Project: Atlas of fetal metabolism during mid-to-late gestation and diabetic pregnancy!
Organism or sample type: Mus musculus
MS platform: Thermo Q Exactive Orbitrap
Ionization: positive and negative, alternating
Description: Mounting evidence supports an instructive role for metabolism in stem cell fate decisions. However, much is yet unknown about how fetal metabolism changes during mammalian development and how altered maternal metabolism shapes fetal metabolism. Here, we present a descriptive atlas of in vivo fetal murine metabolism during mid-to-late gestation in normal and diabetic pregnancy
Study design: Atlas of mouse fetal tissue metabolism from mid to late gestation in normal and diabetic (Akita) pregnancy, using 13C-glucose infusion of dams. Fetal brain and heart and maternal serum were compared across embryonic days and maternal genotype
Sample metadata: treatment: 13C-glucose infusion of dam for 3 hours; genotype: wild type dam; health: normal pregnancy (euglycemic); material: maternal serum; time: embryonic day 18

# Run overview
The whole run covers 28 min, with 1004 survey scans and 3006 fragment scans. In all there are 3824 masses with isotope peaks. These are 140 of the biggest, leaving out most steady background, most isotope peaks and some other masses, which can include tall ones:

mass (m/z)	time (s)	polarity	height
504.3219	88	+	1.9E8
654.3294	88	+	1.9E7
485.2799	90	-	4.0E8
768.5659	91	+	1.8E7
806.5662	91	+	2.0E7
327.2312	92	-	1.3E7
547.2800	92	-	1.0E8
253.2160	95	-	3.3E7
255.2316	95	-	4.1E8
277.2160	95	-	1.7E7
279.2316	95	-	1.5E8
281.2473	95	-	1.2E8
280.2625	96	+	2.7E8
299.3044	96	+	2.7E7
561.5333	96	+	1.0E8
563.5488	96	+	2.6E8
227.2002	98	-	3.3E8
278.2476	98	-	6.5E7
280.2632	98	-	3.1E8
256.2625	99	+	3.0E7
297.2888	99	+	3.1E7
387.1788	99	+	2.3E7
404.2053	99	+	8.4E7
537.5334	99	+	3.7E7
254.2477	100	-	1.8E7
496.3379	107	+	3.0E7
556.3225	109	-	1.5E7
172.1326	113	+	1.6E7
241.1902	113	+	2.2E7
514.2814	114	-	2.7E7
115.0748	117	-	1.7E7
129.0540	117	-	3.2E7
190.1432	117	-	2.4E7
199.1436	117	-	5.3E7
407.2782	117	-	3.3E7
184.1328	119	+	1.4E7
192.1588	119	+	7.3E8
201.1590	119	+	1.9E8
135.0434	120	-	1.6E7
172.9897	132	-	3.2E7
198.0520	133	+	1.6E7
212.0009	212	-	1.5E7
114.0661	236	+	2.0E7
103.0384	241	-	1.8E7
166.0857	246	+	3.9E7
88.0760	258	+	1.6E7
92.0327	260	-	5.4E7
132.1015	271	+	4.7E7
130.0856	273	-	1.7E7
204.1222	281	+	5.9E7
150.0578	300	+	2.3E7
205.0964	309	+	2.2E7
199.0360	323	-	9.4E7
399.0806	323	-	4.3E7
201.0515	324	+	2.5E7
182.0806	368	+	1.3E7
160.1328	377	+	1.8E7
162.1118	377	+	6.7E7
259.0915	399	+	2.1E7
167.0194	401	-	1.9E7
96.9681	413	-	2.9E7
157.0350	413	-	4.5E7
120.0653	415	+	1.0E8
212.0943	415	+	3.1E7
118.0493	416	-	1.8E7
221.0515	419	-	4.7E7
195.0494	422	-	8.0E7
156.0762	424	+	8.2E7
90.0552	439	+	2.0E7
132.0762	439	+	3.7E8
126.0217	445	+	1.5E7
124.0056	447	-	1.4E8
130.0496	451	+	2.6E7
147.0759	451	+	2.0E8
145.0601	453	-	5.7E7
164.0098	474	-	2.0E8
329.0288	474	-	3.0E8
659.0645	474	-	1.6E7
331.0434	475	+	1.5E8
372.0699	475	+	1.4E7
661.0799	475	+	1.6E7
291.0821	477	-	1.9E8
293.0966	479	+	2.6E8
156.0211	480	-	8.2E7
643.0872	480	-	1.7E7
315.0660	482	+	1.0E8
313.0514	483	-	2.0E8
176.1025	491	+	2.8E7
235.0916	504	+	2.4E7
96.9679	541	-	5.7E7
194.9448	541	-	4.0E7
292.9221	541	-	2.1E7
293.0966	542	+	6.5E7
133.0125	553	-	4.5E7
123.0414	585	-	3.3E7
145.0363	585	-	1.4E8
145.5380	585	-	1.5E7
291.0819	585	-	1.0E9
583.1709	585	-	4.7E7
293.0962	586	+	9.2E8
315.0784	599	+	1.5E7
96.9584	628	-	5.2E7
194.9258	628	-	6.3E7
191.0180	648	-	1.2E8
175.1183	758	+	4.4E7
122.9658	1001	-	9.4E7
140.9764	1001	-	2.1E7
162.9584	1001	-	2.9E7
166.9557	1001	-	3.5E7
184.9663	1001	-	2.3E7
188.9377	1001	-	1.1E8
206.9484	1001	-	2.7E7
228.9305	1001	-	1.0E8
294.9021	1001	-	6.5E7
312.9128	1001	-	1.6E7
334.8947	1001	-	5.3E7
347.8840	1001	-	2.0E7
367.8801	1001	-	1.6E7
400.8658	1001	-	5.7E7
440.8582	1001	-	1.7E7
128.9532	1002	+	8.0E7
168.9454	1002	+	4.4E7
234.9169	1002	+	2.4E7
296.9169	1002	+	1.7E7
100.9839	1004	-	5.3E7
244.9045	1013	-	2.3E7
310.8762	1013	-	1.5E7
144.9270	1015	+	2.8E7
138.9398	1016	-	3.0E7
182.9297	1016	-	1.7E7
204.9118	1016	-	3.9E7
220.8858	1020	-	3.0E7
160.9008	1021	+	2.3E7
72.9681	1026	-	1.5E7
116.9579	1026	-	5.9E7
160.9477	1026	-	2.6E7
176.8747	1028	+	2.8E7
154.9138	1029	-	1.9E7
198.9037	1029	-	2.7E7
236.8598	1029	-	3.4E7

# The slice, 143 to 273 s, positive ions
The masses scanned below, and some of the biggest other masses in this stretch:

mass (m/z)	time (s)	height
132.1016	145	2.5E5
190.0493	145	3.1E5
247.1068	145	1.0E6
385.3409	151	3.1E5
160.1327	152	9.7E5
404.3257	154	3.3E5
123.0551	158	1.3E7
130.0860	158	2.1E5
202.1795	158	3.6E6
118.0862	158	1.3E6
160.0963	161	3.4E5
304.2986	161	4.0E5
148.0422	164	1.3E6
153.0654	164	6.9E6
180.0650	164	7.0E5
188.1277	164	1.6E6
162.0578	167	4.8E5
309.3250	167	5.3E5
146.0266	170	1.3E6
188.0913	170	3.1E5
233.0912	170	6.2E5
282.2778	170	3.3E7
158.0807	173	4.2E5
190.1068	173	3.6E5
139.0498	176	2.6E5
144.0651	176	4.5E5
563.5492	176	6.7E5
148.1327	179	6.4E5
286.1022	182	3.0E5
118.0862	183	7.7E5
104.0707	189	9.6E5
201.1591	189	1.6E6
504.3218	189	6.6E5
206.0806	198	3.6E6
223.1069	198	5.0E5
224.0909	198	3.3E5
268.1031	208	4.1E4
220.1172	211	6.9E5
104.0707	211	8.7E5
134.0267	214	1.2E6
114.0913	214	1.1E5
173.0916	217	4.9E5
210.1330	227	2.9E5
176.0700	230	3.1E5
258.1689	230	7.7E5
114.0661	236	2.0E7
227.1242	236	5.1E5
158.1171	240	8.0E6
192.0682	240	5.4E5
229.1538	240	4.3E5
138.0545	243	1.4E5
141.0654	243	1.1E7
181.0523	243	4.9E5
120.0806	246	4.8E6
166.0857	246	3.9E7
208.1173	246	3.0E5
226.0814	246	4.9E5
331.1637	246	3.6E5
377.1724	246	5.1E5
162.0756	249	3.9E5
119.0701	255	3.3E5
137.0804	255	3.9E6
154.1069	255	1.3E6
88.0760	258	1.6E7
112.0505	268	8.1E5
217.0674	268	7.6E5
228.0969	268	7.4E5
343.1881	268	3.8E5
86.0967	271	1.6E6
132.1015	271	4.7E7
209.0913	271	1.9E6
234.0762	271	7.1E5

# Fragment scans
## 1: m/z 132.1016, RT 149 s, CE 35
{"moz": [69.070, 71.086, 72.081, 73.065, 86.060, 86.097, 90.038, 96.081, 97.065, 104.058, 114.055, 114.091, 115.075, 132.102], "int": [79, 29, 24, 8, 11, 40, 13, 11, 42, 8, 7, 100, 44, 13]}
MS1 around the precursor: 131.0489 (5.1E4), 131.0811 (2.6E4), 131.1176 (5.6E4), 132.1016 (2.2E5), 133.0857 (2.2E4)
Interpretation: Likely formula C6H13NO2 ([M+H]+, ion C6H14NO2+). Confidence 0.82.
Candidates for C6H13NO2 [M+H]+, with the chance of each:
4-hydroxy-3-methylpentanamide, CC(O)C(C)CC(N)=O 0.07
2-hydroxy-3-methylpentanamide, CCC(C)C(O)C(N)=O 0.06
not listed 0.87
Annotated peaks:
m/z 69.070 C5H9+ (CH5NO2 lost)
m/z 71.086 C5H11+ (CH3NO2 lost)
m/z 72.081 C4H10N+ (C2H4O2 lost)
m/z 73.065 C4H9O+ (C2H5NO lost)
m/z 86.060 C4H8NO+ (C2H6O lost)
m/z 86.097 C5H12N+ (CH2O2 lost)
m/z 96.081 C6H10N+ (2 H2O lost)
m/z 97.065 C6H9O+ (H2O + NH3 lost)
m/z 114.091 C6H12NO+ (H2O lost)
m/z 115.075 C6H11O2+ (NH3 lost)
m/z 132.102 precursor

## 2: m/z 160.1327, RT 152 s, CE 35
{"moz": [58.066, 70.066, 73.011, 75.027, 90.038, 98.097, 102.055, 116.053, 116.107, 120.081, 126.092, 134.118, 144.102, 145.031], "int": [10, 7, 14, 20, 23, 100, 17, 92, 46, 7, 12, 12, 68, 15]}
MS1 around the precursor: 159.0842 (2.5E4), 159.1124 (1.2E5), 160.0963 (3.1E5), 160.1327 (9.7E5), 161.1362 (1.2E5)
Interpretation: Composition C8H18NO2+; not identified further. Confidence 0.92.
Annotated peaks:
m/z 58.066 C3H8N+
m/z 70.066 C4H8N+ (C4H10O2 lost)
m/z 98.097 C6H12N+ (C2H6O2 lost)
m/z 102.055 C4H8NO2+ (C4H10 lost)
m/z 116.107 C6H14NO+ (C2H4O lost)
m/z 126.092 C7H12NO+
m/z 134.118 C6H16NO2+ (C2H2 lost)
m/z 144.102 C7H14NO2+ (CH4 lost)

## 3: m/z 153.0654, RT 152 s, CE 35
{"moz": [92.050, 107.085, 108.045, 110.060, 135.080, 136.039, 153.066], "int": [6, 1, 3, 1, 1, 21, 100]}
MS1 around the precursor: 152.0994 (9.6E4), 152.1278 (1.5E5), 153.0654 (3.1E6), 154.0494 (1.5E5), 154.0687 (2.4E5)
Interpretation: Likely formula C7H8N2O2 ([M+H]+, ion C7H9N2O2+). Confidence 0.99. Likely class: Pyridines and derivatives.
Candidates for C7H8N2O2 [M+H]+, with the chance of each:
N1-Methyl-4-pyridone-3-carboxamide, Cn1ccc(=O)c(C(N)=O)c1 0.44
5-methyl-4-oxo-3H-pyridine-3-carboxamide, CC1=CN=CC(C(N)=O)C1=O 0.09
3-Amino-4-hydroxybenzamide, NC(=O)c1ccc(O)c(N)c1 0.04
6-methyl-4-oxo-1H-pyridine-3-carboxamide, Cc1cc(=O)c(C(N)=O)c[nH]1 0.03
5-amino-2-hydroxybenzamide, NC(=O)c1cc(N)ccc1O 0.03
not listed 0.37
Annotated peaks:
m/z 92.050 C6H6N+ (CH3NO2 lost)
m/z 108.045 C6H6NO+ (CH3NO lost)
m/z 110.060 C6H8NO+ (HNCO lost)
m/z 136.039 C7H6NO2+ (NH3 lost)
m/z 153.066 precursor

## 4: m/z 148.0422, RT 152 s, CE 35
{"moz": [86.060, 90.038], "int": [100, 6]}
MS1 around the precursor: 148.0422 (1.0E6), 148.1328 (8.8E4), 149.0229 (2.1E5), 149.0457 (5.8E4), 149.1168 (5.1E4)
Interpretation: Composition C5H10NO2S+; not identified further. Confidence 0.99.
Annotated peaks:
m/z 86.060 C4H8NO+ (CH2OS lost)
m/z 90.038 C3H8NS+ (C2H2O2 lost)

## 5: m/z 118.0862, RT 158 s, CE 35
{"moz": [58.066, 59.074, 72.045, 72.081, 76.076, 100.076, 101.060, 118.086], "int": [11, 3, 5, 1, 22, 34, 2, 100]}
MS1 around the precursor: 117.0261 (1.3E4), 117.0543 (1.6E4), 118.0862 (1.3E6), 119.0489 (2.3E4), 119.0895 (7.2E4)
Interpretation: Composition C5H12NO2+; not identified further. Confidence 1.00.
Annotated peaks:
m/z 58.066 C3H8N+ (C2H4O2 lost)
m/z 72.045 C3H6NO+ (C2H6O lost)
m/z 72.081 C4H10N+ (CH2O2 lost)
m/z 76.076 C3H10NO+ (C2H2O lost)
m/z 100.076 C5H10NO+ (H2O lost)
m/z 101.060 C5H9O2+ (NH3 lost)
m/z 118.086 precursor

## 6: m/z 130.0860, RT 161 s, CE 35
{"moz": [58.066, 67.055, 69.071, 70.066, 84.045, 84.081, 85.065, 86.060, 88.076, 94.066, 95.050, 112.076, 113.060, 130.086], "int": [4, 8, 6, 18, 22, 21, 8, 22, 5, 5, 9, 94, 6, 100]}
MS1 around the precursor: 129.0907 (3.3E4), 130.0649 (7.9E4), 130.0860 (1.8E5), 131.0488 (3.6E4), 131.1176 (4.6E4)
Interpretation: Likely formula C6H11NO2 ([M+H]+, ion C6H12NO2+). Confidence 0.84.
Annotated peaks:
m/z 58.066 C3H8N+ (C3H4O2 lost)
m/z 67.055 C5H7+ (CH5NO2 lost)
m/z 69.071 C5H9+ (CH3NO2 lost)
m/z 70.066 C4H8N+ (C2H4O2 lost)
m/z 84.045 C4H6NO+ (C2H6O lost)
m/z 84.081 C5H10N+ (CH2O2 lost)
m/z 85.065 C5H9O+ (CH3NO lost)
m/z 86.060 C4H8NO+ (C2H4O lost)
m/z 88.076 C4H10NO+ (C2H2O lost)
m/z 94.066 C6H8N+ (2 H2O lost)
m/z 95.050 C6H7O+ (H2O + NH3 lost)
m/z 112.076 C6H10NO+ (H2O lost)
m/z 113.060 C6H9O2+ (NH3 lost)
m/z 130.086 precursor

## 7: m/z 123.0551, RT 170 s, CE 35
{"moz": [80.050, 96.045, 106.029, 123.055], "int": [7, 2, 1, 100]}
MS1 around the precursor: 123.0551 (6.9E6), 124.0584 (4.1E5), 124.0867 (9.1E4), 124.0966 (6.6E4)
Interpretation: [M+H]+ of C6H6N2O, probably Nicotinamide, NC(=O)c1cccnc1. Confidence 0.88. Likely class: Pyridines and derivatives.
Candidates for C6H6N2O [M+H]+, with the chance of each:
Nicotinamide, NC(=O)c1cccnc1 0.88
not listed 0.12
Annotated peaks:
m/z 80.050 C5H6N+ (HNCO lost)
m/z 96.045 C5H6NO+ (HCN lost)
m/z 106.029 C6H4NO+ (NH3 lost)
m/z 123.055 precursor

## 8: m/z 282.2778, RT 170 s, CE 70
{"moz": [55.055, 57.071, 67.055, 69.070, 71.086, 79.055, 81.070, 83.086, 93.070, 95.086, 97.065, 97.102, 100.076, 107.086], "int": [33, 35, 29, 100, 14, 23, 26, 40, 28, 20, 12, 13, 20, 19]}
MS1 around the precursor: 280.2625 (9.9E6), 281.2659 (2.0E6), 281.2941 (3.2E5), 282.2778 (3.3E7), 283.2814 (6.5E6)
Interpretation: Composition C18H36NO+; not identified further. Confidence 1.00. Likely class: Fatty Acyls.
Annotated peaks:
m/z 55.055 C4H7+
m/z 57.071 C4H9+
m/z 67.055 C5H7+
m/z 69.070 C5H9+
m/z 71.086 C5H11+
m/z 79.055 C6H7+
m/z 81.070 C6H9+
m/z 83.086 C6H11+
m/z 93.070 C7H9+
m/z 95.086 C7H11+
m/z 97.065 C6H9O+
m/z 97.102 C7H13+
m/z 100.076 C5H10NO+
m/z 107.086 C8H11+

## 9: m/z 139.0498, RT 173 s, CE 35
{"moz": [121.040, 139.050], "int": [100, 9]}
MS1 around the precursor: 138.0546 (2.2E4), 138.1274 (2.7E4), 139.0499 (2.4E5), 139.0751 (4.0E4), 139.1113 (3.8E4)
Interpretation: Tentatively Urocanic acid, O=C(O)C=Cc1cnc[nH]1 (C6H6N2O2, [M+H]+). Confidence 0.55.
Candidates for C6H6N2O2 [M+H]+, with the chance of each:
Urocanic acid, O=C(O)C=Cc1cnc[nH]1 0.55
2-aminonicotinic acid, Nc1ncccc1C(=O)O 0.12
4-aminonicotinic acid, Nc1ccncc1C(=O)O 0.06
not listed 0.27
Annotated peaks:
m/z 121.040 C6H5N2O+ (H2O lost)
m/z 139.050 precursor

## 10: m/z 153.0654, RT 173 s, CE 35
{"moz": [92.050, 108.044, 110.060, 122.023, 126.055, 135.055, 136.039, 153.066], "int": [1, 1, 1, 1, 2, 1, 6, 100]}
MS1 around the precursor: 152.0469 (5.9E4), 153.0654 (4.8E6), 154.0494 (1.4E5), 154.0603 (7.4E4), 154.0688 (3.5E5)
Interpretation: Best structure, with high confidence: N1-Methyl-2-pyridone-5-carboxamide, Cn1cc(C(N)=O)ccc1=O (C7H8N2O2, [M+H]+). Confidence 0.95.
Candidates for C7H8N2O2 [M+H]+, with the chance of each:
N1-Methyl-2-pyridone-5-carboxamide, Cn1cc(C(N)=O)ccc1=O 0.95
not listed 0.05
Annotated peaks:
m/z 92.050 C6H6N+ (CH3NO2 lost)
m/z 108.044 C6H6NO+ (CH3NO lost)
m/z 110.060 C6H8NO+ (HNCO lost)
m/z 122.023 C6H4NO2+ (CH5N lost)
m/z 126.055 C6H8NO2+ (HCN lost)
m/z 135.055 C7H7N2O+ (H2O lost)
m/z 136.039 C7H6NO2+ (NH3 lost)
m/z 153.066 precursor

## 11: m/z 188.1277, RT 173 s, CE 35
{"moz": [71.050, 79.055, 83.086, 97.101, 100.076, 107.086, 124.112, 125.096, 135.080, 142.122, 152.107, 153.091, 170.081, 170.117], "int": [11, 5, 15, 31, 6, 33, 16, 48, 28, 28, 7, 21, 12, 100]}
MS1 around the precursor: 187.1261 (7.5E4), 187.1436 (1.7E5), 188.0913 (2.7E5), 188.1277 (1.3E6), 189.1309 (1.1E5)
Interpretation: Tentatively 9-amino-9-oxononanoic acid, NC(=O)CCCCCCCC(=O)O (C9H17NO3, [M+H]+). Confidence 0.52. Likely class: Fatty Acyls.
Candidates for C9H17NO3 [M+H]+, with the chance of each:
9-amino-9-oxononanoic acid, NC(=O)CCCCCCCC(=O)O 0.52
8-amino-7-oxononanoic acid, CC(N)C(=O)CCCCCC(=O)O 0.07
8-amino-2-methyl-8-oxooctanoic acid, CC(CCCCCC(N)=O)C(=O)O 0.05
not listed 0.36
Annotated peaks:
m/z 71.050 C4H7O+
m/z 79.055 C6H7+
m/z 83.086 C6H11+
m/z 97.101 C7H13+ (C2H5NO3 lost)
m/z 100.076 C5H10NO+ (C4H8O2 lost)
m/z 107.086 C8H11+
m/z 124.112 C8H14N+ (CH2O2 + H2O lost)
m/z 125.096 C8H13O+ (CH5NO2 lost)
m/z 135.080 C9H11O+ (2 H2O + NH3 lost)
m/z 142.122 C8H16NO+ (CH2O2 lost)
m/z 152.107 C9H14NO+ (2 H2O lost)
m/z 153.091 C9H13O2+ (H2O + NH3 lost)
m/z 170.117 C9H16NO2+ (H2O lost)

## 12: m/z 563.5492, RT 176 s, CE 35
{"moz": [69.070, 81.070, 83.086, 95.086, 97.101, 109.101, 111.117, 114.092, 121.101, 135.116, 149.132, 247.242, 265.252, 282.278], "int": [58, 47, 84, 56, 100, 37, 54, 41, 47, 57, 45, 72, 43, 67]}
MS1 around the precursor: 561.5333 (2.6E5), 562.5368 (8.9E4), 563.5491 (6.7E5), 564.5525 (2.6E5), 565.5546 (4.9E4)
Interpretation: Composition C36H71N2O2+; not identified further. Confidence 1.00. Likely class: Fatty Acyls.
Annotated peaks:
m/z 69.070 C5H9+
m/z 81.070 C6H9+
m/z 83.086 C6H11+
m/z 95.086 C7H11+
m/z 97.101 C7H13+
m/z 109.101 C8H13+
m/z 111.117 C8H15+
m/z 114.092 C6H12NO+
m/z 121.101 C9H13+
m/z 135.116 C10H15+
m/z 149.132 C11H17+
m/z 247.242 C18H31+
m/z 265.252 C18H33O+
m/z 282.278 C18H36NO+

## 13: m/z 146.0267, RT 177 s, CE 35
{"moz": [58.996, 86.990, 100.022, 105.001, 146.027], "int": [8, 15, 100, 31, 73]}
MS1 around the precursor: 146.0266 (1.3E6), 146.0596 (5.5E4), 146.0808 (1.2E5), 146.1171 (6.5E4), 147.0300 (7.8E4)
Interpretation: Composition C5H8NO2S+; not identified further. Confidence 1.00. Likely class: Carboxylic acids and derivatives.
Annotated peaks:
m/z 58.996 C2H3S+ (C3H5NO2 lost)
m/z 86.990 C3H3OS+ (C2H5NO lost)
m/z 100.022 C4H6NS+ (CH2O2 lost)
m/z 105.001 C3H5O2S+ (C2H3N lost)
m/z 146.027 precursor

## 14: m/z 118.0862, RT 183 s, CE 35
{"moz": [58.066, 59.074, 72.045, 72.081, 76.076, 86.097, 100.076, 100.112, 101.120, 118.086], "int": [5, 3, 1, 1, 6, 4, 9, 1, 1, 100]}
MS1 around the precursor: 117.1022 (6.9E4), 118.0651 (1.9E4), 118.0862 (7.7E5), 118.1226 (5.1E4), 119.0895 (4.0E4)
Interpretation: Composition C5H12NO2+; not identified further. Confidence 1.00.
Annotated peaks:
m/z 58.066 C3H8N+ (C2H4O2 lost)
m/z 72.045 C3H6NO+ (C2H6O lost)
m/z 72.081 C4H10N+ (CH2O2 lost)
m/z 76.076 C3H10NO+ (C2H2O lost)
m/z 100.076 C5H10NO+ (H2O lost)
m/z 118.086 precursor

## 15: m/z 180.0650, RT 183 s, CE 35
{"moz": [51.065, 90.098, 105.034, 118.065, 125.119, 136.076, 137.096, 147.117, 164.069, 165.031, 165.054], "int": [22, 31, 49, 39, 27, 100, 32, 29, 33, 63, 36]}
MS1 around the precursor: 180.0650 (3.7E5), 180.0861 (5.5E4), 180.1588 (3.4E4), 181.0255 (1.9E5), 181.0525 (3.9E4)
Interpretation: Likely formula C9H9NO3 ([M+H]+, ion C9H10NO3+). Much of the strong signal is not assigned to this ion.

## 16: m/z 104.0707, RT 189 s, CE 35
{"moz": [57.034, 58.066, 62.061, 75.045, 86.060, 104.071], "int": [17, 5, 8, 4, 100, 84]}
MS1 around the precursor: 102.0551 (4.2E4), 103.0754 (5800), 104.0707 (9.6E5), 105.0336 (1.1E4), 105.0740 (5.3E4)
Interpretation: [M+H]+ of C4H9NO2; a weak lead is 3-aminoisobutanoic acid, CC(CN)C(=O)O or something close to it. Confidence 0.69.
Candidates for C4H9NO2 [M+H]+, with the chance of each:
3-aminoisobutanoic acid, CC(CN)C(=O)O 0.39
not listed 0.61
Annotated peaks:
m/z 57.034 C3H5O+ (CH5NO lost)
m/z 58.066 C3H8N+ (CH2O2 lost)
m/z 62.061 C2H8NO+ (C2H2O lost)
m/z 75.045 C3H7O2+ (CH3N lost)
m/z 86.060 C4H8NO+ (H2O lost)
m/z 104.071 precursor

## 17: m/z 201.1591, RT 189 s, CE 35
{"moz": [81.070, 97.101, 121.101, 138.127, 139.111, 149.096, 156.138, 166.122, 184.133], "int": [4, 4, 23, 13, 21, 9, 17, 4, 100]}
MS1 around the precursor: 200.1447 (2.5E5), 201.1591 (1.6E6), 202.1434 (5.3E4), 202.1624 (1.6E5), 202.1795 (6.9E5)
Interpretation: Tentatively decanediamide, NC(=O)CCCCCCCCC(N)=O (C10H20N2O2, [M+H]+). Confidence 0.63. Likely class: Fatty Acyls.
Candidates for C10H20N2O2 [M+H]+, with the chance of each:
decanediamide, NC(=O)CCCCCCCCC(N)=O 0.63
2-methylnonanediamide, CC(CCCCCCC(N)=O)C(N)=O 0.03
not listed 0.34
Annotated peaks:
m/z 81.070 C6H9+
m/z 97.101 C7H13+
m/z 121.101 C9H13+
m/z 138.127 C9H16N+ (CH5NO2 lost)
m/z 139.111 C9H15O+ (CH6N2O lost)
m/z 156.138 C9H18NO+ (CH3NO lost)
m/z 166.122 C10H16NO+ (H2O + NH3 lost)
m/z 184.133 C10H18NO2+ (NH3 lost)

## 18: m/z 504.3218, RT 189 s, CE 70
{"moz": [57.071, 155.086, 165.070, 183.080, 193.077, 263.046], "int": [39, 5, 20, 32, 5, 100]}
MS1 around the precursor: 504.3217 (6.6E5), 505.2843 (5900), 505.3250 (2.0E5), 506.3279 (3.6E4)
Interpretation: Tentatively CC(C)(C)c1cc2c(c(C(C)(C)C)c1)OP(=O)(O)Oc1c(cc(C(C)(C)C)cc1C(C)(C)C)C2 (C29H43O4P, [M+NH4]+). A better scan would help confirm this. Confidence 0.57.
Candidates for C29H43O4P [M+NH4]+, with the chance of each:
CC(C)(C)c1cc2c(c(C(C)(C)C)c1)OP(=O)(O)Oc1c(cc(C(C)(C)C)cc1C(C)(C)C)C2 0.57
not listed 0.43
Annotated peaks:
m/z 57.071 C4H9+
m/z 155.086 C12H11+
m/z 165.070 C13H9+
m/z 183.080 C13H11O+
m/z 263.046 C13H12O4P+

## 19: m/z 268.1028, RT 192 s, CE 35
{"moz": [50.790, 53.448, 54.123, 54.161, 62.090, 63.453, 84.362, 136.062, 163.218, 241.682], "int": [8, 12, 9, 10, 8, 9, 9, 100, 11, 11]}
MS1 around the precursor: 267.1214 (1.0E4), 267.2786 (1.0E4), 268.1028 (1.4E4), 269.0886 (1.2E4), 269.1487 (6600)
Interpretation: Composition C10H14N5O4+; not identified further. A better scan would help confirm this. Confidence 0.98. The spectrum may be mixed.
Candidates for C10H13N5O4 [M+H]+, with the chance of each:
Adenosine, Nc1ncnc2c1ncn2C1OC(CO)C(O)C1O 0.25
2-(6-aminopurin-9-yl)-5-methoxyoxolane-3,4-diol, COC1OC(n2cnc3c(N)ncnc32)C(O)C1O 0.04
2-(hydroxymethyl)-5-(2-imino-1H-purin-9-yl)oxolane-3,4-diol, N=c1nc2c(c[nH]1)ncn2C1OC(CO)C(O)C1O 0.04
not listed 0.67
Annotated peaks:
m/z 136.062 C5H6N5+

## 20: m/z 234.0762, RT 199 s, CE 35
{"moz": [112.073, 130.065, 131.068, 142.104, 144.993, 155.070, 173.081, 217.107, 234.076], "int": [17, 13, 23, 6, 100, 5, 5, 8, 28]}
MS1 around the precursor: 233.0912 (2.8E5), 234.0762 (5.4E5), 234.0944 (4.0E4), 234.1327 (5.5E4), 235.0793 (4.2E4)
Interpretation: Tentatively C[N+](C)(CCO)CCCS(=O)(=O)[O-] (C7H17NO4S, [M+Na]+). Confidence 0.56. Likely class: Organic sulfonic acids and derivatives.
Candidates for C7H17NO4S [M+Na]+, with the chance of each:
C[N+](C)(CCO)CCCS(=O)(=O)[O-] 0.56
not listed 0.44
Annotated peaks:
m/z 112.073 C4H11NNaO+
m/z 144.993 C3H6NaO3S+ (C4H11NO lost)
m/z 234.076 precursor

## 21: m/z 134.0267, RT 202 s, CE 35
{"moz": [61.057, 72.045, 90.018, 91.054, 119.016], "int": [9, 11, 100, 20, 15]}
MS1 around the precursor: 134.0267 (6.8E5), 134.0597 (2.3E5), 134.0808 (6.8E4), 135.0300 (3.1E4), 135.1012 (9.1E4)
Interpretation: Ion formula probably C4H8NO2S+. A better scan would help confirm this. Much of the strong signal is not assigned to this ion.

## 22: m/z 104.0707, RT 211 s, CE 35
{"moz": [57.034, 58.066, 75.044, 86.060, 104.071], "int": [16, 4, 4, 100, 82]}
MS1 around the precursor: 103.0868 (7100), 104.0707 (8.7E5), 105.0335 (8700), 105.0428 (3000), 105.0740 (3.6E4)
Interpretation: [M+H]+ of C4H9NO2; a weak lead is 3-aminoisobutanoic acid, CC(CN)C(=O)O or something close to it. Confidence 0.70.
Candidates for C4H9NO2 [M+H]+, with the chance of each:
3-aminoisobutanoic acid, CC(CN)C(=O)O 0.40
not listed 0.60
Annotated peaks:
m/z 57.034 C3H5O+ (CH5NO lost)
m/z 58.066 C3H8N+ (CH2O2 lost)
m/z 75.044 C3H7O2+ (CH3N lost)
m/z 86.060 C4H8NO+ (H2O lost)
m/z 104.071 precursor

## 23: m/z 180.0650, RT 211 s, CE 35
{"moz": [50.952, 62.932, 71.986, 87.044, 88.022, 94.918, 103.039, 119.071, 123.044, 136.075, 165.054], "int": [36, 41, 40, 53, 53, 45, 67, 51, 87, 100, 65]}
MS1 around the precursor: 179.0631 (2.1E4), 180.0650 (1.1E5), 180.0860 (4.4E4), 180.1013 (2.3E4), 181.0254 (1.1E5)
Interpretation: Likely formula C9H9NO3 ([M+H]+, ion C9H10NO3+).

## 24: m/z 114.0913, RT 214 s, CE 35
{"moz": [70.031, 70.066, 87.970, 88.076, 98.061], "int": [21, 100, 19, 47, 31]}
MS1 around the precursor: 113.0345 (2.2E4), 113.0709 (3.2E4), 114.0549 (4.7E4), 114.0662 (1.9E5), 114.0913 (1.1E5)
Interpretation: Likely formula C6H11NO ([M+H]+, ion C6H12NO+). Confidence 0.74. The spectrum may be mixed.
Candidates for C6H11NO [M+H]+, with the chance of each:
2,4,5-trimethyl-2,5-dihydro-1,3-oxazole, CC1=NC(C)OC1C 0.26
not listed 0.74
Annotated peaks:
m/z 70.066 C4H8N+ (C2H4O lost)
m/z 88.076 C4H10NO+ (C2H2 lost)
m/z 98.061 C5H8NO+ (CH4 lost)

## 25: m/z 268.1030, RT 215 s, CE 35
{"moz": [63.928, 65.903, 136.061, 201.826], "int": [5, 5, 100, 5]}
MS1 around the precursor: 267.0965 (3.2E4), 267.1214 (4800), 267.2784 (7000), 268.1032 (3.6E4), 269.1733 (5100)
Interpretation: Likely formula C10H13N5O4 ([M+H]+, ion C10H14N5O4+). Confidence 0.72.
Candidates for C10H13N5O4 [M+H]+, with the chance of each:
Adenosine, Nc1ncnc2c1ncn2C1OC(CO)C(O)C1O 0.27
2-(hydroxymethyl)-5-(2-imino-1H-purin-9-yl)oxolane-3,4-diol, N=c1nc2c(c[nH]1)ncn2C1OC(CO)C(O)C1O 0.04
not listed 0.69
Annotated peaks:
m/z 136.061 C5H6N5+

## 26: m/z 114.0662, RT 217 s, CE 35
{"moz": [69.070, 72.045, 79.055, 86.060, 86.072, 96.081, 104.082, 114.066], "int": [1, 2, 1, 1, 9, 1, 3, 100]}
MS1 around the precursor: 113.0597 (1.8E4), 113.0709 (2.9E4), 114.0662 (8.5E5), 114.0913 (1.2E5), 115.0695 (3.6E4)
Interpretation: [M+H]+ of C4H7N3O; a weak lead is Creatinine, CN1CC(=O)NC1=N or something close to it. Confidence 0.53. Likely class: Carboxylic acids and derivatives.
Candidates, with the chance of each:
Creatinine, CN1CC(=O)NC1=N as [M+H]+ 0.27
Creatine, CN(CC(=O)O)C(=N)N as [M+H-H2O]+ 0.07
not listed 0.66
Annotated peaks:
m/z 72.045 C3H6NO+ (CH2N2 lost)
m/z 86.072 C3H8N3+ (CO lost)
m/z 114.066 precursor

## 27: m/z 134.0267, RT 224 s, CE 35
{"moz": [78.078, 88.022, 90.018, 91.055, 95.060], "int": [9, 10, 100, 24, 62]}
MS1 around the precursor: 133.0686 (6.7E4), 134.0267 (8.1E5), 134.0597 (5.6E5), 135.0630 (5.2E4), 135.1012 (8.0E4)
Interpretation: Ion formula probably C4H8NO2S+. A better scan would help confirm this. Much of the strong signal is not assigned to this ion.

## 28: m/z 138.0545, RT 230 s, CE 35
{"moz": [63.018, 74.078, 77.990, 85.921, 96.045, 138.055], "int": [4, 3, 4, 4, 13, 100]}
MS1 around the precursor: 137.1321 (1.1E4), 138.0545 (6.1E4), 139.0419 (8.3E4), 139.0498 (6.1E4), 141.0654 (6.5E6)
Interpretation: Composition C7H8NO2+; not identified further.

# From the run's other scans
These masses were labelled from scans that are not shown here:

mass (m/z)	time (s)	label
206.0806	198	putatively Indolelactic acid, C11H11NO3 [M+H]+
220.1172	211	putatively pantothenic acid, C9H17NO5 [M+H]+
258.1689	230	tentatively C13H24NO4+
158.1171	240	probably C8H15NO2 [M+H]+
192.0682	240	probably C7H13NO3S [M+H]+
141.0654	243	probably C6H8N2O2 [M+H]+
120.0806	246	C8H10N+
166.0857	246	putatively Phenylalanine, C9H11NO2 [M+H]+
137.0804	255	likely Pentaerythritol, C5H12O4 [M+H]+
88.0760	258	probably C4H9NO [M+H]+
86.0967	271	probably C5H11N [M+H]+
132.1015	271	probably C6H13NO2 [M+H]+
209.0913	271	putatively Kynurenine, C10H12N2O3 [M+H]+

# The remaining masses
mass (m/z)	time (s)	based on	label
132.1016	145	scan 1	probably C6H13NO2 [M+H]+
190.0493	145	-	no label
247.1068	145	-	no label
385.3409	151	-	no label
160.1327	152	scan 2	C8H18NO2+
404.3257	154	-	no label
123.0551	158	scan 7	likely Nicotinamide, C6H6N2O [M+H]+
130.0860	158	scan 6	probably C6H11NO2 [M+H]+
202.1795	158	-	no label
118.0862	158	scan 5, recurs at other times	C5H12NO2+ (perhaps background, or a peak's tail)
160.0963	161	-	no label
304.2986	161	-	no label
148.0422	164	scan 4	C5H10NO2S+
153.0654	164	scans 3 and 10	N1-Methyl-2-pyridone-5-carboxamide, C7H8N2O2 [M+H]+
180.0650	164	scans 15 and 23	probably C9H9NO3 [M+H]+ (the spectrum may be mixed)
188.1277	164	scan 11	tentatively 9-amino-9-oxononanoic acid, C9H17NO3 [M+H]+
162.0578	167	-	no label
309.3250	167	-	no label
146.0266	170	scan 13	C5H8NO2S+
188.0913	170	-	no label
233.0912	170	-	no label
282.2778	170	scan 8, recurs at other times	C18H36NO+ (perhaps background, or a peak's tail)
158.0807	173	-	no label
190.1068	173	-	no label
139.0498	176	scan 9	tentatively Urocanic acid, C6H6N2O2 [M+H]+
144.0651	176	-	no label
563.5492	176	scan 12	C36H71N2O2+
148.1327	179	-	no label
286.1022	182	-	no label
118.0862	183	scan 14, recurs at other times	C5H12NO2+ (perhaps background, or a peak's tail)
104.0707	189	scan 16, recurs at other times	tentatively 3-aminoisobutanoic acid or an isomer, C4H9NO2 [M+H]+ (perhaps background, or a peak's tail)
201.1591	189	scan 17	tentatively decanediamide, C10H20N2O2 [M+H]+
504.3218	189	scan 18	tentatively CC(C)(C)c1cc2c(c(C(C)(C)C)c1)OP(=O)(O)Oc1c(cc(C(C)(C)C)cc1C(C)(C)C)C2, C29H43O4P [M+NH4]+, usually a lab contaminant
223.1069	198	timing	probably [M+NH4]+ of the molecule that gives 206.0806 (putatively Indolelactic acid)
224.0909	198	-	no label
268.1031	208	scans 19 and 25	probably C10H13N5O4 [M+H]+
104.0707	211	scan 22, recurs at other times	tentatively 3-aminoisobutanoic acid or an isomer, C4H9NO2 [M+H]+ (perhaps background, or a peak's tail)
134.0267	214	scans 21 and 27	tentatively C4H8NO2S+ (the spectrum may be mixed)
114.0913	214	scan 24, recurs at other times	probably C6H11NO [M+H]+ (the spectrum may be mixed) (perhaps background, or a peak's tail)
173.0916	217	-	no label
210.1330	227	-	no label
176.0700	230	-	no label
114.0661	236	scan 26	tentatively Creatinine or an isomer, C4H7N3O [M+H]+
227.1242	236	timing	probably [2M+H]+ of the molecule that gives 114.0661 (tentatively Creatinine or an isomer)
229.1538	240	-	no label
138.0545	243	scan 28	probably C7H8NO2+
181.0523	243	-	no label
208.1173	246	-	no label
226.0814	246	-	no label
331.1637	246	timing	probably [2M+H]+ of the molecule that gives 166.0857 (putatively Phenylalanine)
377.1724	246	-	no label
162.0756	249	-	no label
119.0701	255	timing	probably [M+H-H2O]+ of the molecule that gives 137.0804 (likely Pentaerythritol)
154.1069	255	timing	probably [M+NH4]+ of the molecule that gives 137.0804 (likely Pentaerythritol)
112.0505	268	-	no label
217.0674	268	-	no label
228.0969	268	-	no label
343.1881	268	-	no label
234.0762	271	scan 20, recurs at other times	tentatively C[N+](C)(CCO)CCCS(=O)(=O)[O-], C7H17NO4S [M+Na]+, usually a lab contaminant (perhaps background, or a peak's tail)

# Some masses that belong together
- At 198 s, 2 masses probably come from one molecule, putatively Indolelactic acid (C11H11NO3): 206.0806 [M+H]+ and 223.1069 [M+NH4]+.
- At 236 s, 2 masses probably come from one molecule, tentatively Creatinine or an isomer (C4H7N3O): 114.0661 [M+H]+ and 227.1242 [2M+H]+.
- At 246 s, 2 masses probably come from one molecule, putatively Phenylalanine (C9H11NO2): 166.0857 [M+H]+ and 331.1637 [2M+H]+.
- At 255 s, 3 masses probably come from one molecule, likely Pentaerythritol (C5H12O4): 137.0804 [M+H]+, 154.1069 [M+NH4]+ and 119.0701 [M+H-H2O]+.